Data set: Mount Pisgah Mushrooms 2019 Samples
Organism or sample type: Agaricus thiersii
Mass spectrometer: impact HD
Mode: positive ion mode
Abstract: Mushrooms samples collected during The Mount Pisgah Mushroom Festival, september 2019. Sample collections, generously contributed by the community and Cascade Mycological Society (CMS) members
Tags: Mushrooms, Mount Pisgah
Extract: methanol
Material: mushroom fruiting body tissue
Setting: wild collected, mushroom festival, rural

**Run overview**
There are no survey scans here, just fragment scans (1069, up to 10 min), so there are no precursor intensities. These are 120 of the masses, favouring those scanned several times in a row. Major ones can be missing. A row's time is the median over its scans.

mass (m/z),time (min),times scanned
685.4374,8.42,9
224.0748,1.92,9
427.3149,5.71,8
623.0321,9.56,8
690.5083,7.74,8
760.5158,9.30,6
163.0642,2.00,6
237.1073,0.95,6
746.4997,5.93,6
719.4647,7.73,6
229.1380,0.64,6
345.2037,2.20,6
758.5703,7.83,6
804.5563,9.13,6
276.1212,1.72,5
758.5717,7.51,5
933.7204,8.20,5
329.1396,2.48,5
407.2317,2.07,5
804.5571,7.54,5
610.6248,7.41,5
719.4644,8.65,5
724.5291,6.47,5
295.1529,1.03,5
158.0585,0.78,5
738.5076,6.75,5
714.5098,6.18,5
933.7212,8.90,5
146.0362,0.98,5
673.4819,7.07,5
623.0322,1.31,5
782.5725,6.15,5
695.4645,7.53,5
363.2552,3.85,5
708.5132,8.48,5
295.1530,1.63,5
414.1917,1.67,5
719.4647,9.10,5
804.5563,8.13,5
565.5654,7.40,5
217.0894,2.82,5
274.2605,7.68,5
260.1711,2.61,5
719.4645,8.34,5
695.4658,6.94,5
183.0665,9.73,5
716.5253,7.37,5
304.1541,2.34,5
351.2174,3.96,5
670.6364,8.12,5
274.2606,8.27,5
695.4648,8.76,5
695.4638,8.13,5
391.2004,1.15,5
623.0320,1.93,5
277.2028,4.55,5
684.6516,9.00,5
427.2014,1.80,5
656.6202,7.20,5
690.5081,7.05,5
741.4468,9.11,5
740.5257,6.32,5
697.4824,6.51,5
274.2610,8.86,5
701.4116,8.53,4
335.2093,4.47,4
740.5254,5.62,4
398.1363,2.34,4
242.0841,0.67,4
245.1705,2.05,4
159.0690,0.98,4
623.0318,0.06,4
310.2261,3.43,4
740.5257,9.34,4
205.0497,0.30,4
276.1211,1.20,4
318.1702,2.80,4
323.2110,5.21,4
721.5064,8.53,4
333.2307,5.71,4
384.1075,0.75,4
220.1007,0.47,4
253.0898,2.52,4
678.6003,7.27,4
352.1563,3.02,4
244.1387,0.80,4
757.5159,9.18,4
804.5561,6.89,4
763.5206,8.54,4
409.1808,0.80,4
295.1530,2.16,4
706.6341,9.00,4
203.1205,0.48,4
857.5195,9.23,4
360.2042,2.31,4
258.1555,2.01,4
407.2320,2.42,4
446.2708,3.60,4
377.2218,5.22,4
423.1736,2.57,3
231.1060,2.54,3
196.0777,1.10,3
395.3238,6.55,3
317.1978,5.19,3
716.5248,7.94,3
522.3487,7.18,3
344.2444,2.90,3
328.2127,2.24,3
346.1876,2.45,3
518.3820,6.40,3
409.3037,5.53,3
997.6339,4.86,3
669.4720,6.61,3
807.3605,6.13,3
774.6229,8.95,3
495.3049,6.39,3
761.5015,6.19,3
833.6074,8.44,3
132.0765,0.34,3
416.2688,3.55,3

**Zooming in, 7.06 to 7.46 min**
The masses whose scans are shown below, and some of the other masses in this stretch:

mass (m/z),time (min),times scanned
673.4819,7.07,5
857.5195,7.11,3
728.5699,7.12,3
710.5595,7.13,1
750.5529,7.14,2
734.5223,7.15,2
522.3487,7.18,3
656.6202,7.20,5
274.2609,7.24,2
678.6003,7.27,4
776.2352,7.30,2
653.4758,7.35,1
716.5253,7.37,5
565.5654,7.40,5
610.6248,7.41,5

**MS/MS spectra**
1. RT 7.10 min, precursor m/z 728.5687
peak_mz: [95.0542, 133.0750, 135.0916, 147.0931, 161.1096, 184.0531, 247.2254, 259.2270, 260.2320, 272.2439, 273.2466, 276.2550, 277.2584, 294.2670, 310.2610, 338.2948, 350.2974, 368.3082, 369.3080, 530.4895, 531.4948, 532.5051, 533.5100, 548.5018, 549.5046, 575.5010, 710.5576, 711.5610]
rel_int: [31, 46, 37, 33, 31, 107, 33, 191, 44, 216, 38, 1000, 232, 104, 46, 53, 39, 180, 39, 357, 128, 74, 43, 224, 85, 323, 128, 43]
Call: Tentative composition C41H78NO9+. This scan alone may not settle the call.

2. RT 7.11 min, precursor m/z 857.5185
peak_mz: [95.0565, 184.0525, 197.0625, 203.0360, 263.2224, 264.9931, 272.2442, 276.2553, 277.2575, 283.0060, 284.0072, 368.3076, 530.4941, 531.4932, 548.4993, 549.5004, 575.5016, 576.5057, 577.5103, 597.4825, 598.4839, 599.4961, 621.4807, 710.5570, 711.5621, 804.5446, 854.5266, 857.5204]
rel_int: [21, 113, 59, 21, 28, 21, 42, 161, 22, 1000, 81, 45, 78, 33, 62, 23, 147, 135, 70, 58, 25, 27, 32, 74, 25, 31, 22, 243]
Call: Tentatively the lipid PI 34:2 (C43H79O13P, [M+Na]+).
Peak assignments: 857.5204 C43H79NaO13P+ precursor; 184.0525 C12H8O2+•

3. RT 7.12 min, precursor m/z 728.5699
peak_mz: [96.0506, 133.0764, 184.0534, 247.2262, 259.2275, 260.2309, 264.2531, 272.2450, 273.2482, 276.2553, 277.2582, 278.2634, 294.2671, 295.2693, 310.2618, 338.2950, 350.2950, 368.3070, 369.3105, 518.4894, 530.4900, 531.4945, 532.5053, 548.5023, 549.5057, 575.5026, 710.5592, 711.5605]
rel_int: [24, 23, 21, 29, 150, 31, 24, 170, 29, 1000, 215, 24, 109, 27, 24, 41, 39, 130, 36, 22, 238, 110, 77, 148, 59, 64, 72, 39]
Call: Tentative composition C41H78NO9+. This scan alone may not settle the call.

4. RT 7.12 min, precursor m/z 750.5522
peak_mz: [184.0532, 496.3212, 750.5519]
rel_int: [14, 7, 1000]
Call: Tentative composition C41H77NNaO9+. This scan alone may not settle the call.

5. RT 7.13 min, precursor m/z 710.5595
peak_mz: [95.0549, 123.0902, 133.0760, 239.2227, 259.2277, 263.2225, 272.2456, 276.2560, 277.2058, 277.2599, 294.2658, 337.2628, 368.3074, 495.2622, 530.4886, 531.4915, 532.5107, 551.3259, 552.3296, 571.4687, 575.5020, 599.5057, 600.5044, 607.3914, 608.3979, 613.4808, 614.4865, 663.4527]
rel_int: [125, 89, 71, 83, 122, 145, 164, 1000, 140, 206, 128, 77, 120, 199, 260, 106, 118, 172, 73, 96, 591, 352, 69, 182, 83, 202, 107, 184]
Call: Tentative composition C41H76NO8+. This scan alone may not settle the call.

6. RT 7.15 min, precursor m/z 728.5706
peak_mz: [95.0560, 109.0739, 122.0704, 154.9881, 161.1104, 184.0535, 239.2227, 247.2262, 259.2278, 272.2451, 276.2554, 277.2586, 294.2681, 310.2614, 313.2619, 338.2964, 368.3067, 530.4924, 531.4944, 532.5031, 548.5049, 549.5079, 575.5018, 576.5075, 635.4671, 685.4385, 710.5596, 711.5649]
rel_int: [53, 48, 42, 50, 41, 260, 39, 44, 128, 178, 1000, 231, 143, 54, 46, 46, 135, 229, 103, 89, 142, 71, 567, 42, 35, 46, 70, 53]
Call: Tentative composition C41H78NO9+.

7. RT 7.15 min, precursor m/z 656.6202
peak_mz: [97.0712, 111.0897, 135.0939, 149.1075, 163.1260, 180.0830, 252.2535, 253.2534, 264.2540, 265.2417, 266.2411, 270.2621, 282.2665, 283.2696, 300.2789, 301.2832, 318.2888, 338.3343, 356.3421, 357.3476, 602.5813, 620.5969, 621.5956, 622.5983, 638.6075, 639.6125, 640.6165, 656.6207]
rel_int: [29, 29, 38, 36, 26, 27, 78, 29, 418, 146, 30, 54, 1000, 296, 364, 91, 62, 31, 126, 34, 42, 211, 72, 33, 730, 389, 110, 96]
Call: Tentative composition C40H82NO5+.

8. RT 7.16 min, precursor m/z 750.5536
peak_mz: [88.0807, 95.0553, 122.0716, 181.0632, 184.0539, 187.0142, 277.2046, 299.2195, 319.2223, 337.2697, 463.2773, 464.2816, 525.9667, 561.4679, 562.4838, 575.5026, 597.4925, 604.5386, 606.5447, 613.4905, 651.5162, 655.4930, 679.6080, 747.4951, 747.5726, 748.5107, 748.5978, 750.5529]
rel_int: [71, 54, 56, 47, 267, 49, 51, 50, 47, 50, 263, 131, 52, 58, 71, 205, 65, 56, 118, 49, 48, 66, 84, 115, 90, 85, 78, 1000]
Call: Tentative composition C41H77NNaO9+. This scan alone may not settle the call.

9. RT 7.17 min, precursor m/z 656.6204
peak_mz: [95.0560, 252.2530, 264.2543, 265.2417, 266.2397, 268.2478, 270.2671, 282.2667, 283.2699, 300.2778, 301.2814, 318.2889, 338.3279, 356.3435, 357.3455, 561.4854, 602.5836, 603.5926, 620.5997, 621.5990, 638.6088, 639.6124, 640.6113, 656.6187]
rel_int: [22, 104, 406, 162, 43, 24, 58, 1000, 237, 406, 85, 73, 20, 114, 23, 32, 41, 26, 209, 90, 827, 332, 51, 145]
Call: Tentative composition C40H82NO5+. Some main peaks are unassigned, so the spectrum may be mixed.

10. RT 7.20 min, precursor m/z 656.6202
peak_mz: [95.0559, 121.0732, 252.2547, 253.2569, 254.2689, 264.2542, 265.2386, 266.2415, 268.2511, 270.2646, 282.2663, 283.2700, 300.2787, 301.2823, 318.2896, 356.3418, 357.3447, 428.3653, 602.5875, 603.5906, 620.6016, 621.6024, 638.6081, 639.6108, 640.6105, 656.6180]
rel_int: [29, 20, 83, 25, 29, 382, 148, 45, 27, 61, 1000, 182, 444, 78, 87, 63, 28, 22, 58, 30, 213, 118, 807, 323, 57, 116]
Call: Tentative composition C40H82NO5+.

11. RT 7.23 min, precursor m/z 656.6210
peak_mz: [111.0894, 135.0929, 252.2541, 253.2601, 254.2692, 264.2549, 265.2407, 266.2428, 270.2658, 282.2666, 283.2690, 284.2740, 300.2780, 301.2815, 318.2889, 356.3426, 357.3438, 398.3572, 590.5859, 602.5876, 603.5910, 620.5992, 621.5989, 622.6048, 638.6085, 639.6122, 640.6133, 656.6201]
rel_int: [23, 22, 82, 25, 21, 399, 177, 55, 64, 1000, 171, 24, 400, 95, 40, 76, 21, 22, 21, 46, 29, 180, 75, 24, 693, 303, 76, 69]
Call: Tentative composition C40H82NO5+. Some main peaks are unassigned, so the spectrum may be mixed.

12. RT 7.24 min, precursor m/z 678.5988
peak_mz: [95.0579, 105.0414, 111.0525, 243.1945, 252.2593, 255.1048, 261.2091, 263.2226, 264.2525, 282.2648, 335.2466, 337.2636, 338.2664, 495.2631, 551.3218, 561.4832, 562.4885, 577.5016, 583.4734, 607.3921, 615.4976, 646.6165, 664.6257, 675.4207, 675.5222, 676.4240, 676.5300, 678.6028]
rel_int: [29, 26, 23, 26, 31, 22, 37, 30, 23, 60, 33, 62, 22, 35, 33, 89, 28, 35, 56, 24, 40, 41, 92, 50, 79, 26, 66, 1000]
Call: Tentative composition C40H81NNaO5+. This ion alone may not settle the call.

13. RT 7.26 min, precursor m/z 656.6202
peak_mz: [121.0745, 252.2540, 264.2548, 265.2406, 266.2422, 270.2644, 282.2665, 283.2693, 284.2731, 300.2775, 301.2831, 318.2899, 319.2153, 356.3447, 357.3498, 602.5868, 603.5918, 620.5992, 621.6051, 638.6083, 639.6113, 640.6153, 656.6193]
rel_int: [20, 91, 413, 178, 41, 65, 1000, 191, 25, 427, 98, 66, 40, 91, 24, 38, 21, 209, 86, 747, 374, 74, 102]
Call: Tentative composition C40H82NO5+.

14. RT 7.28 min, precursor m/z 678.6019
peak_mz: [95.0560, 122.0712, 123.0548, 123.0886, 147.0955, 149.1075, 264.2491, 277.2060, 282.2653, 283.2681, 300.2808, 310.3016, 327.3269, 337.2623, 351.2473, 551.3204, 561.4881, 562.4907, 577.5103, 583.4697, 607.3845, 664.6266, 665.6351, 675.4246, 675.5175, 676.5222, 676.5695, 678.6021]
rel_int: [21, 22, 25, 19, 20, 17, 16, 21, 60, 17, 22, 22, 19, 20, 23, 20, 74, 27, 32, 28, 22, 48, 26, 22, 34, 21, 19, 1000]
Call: The ion is C40H81NNaO5+. This ion alone may not settle the call.

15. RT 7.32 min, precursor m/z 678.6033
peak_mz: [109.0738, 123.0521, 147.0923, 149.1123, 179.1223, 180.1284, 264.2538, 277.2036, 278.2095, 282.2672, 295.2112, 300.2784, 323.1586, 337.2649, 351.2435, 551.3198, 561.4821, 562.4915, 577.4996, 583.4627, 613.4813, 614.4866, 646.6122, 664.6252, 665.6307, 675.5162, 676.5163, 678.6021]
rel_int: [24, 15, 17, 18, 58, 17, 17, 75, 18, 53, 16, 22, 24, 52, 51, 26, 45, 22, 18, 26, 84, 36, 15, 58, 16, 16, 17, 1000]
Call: Tentative composition C40H81NNaO5+. This ion alone may not settle the call.

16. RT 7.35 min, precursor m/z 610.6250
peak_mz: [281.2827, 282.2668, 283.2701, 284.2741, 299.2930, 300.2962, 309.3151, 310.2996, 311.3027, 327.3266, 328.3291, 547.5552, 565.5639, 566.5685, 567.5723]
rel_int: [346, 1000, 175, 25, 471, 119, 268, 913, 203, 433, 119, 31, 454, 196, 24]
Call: Neutral losses: C2H7N to 565.5639. Ranked ion formulas (unconfirmed): C38H80N3O2+, score 0.46.

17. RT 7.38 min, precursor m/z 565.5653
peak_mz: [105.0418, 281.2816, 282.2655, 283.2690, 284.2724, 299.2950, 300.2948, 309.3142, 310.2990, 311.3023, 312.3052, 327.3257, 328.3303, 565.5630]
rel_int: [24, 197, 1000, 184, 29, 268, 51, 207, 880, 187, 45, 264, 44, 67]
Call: Ranked ion formulas (unconfirmed): C36H73N2O2+, score 0.33.

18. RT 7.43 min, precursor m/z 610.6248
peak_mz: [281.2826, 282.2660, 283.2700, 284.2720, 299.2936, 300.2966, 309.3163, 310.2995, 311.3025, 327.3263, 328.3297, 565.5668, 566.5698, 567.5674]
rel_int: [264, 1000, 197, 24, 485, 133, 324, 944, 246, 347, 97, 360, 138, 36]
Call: Neutral losses: C2H7N to 565.5668. Ranked ion formulas (unconfirmed): C38H80N3O2+, score 0.43.

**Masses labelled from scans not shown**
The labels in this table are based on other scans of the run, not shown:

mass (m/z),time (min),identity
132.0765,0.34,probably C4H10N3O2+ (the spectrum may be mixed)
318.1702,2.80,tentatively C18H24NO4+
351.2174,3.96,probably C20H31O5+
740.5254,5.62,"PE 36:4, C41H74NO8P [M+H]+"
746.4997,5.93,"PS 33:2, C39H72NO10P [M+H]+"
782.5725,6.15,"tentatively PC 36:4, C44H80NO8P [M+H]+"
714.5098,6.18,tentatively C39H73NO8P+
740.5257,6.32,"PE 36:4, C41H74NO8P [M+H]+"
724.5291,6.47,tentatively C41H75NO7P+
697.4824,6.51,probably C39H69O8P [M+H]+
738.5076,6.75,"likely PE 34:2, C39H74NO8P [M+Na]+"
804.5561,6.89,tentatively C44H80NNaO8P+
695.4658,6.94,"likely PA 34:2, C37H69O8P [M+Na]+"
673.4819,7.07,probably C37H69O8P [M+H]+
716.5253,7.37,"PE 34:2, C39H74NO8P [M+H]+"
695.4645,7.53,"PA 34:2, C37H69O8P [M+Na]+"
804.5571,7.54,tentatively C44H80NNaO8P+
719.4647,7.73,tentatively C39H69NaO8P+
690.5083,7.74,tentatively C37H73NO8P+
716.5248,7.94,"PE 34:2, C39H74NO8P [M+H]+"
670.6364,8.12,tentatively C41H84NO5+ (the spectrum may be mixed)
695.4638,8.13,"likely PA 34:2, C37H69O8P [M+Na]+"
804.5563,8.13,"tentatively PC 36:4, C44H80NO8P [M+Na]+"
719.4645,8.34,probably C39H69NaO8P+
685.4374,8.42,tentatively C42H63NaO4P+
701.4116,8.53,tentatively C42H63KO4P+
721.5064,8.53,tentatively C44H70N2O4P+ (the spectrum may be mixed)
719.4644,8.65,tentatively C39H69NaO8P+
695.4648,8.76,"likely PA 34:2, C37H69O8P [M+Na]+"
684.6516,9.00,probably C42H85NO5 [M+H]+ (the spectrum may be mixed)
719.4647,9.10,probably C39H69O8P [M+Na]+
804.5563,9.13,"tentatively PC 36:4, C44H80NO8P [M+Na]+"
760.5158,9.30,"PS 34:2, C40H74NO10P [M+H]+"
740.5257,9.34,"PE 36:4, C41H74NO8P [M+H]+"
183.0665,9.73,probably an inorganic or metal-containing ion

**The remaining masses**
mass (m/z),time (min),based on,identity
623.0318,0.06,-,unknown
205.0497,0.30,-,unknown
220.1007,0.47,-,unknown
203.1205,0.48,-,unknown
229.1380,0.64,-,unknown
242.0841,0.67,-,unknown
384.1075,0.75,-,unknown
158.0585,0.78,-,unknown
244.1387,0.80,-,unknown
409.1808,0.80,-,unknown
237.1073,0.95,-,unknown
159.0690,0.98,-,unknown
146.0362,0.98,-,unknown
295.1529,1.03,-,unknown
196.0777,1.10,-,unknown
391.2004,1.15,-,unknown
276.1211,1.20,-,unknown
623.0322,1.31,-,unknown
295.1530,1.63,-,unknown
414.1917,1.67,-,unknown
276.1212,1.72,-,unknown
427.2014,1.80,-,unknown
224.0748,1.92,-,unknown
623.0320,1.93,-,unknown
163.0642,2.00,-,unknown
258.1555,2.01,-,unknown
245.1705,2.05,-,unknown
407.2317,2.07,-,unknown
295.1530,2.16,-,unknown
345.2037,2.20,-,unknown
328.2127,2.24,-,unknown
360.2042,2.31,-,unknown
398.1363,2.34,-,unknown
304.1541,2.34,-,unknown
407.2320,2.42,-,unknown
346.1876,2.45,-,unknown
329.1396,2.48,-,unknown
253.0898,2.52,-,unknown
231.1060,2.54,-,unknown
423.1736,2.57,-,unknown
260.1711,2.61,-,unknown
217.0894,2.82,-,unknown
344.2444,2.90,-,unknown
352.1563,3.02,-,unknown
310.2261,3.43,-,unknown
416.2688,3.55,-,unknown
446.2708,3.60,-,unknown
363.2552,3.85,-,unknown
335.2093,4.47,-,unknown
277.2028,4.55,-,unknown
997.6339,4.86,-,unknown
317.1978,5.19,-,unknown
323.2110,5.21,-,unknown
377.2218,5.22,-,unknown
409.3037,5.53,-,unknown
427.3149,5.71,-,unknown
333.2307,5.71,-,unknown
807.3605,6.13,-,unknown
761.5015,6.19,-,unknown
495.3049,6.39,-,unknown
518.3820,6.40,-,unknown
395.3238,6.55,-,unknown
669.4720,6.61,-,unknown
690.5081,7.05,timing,probably [M+NH4]+ of the molecule that gives 673.4819 (C37H69O8P)
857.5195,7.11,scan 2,"tentatively PI 34:2, C43H79O13P [M+Na]+"
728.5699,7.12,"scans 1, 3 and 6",tentatively C41H78NO9+
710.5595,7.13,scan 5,tentatively C41H76NO8+
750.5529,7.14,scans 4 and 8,tentatively C41H77NNaO9+
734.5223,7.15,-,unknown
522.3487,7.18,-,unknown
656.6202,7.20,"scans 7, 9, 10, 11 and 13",tentatively C40H82NO5+
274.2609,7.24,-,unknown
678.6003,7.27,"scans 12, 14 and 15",tentatively C40H81NNaO5+
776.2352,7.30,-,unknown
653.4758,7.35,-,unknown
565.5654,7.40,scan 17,unknown
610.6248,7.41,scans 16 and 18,unknown
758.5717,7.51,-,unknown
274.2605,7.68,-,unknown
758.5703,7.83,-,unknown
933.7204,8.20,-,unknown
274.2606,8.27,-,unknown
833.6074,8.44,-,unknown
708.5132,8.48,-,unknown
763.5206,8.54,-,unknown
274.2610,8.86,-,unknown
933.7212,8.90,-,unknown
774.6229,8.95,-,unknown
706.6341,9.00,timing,probably [M+Na]+ of the molecule that gives 684.6516 (C42H85NO5)
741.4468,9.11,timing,probably [M+2Na-H]+ of the molecule that gives 719.4647 (C39H69O8P)
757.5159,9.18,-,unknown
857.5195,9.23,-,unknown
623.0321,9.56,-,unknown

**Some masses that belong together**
- At 7.07 min, 2 masses probably come from one molecule, C37H69O8P: 673.4819 [M+H]+ and 690.5081 [M+NH4]+.
- At 9.00 min, 2 masses probably come from one molecule, C42H85NO5: 684.6516 [M+H]+ and 706.6341 [M+Na]+.
- At 9.10 min, 2 masses probably come from one molecule, C39H69O8P: 719.4647 [M+Na]+ and 741.4468 [M+2Na-H]+.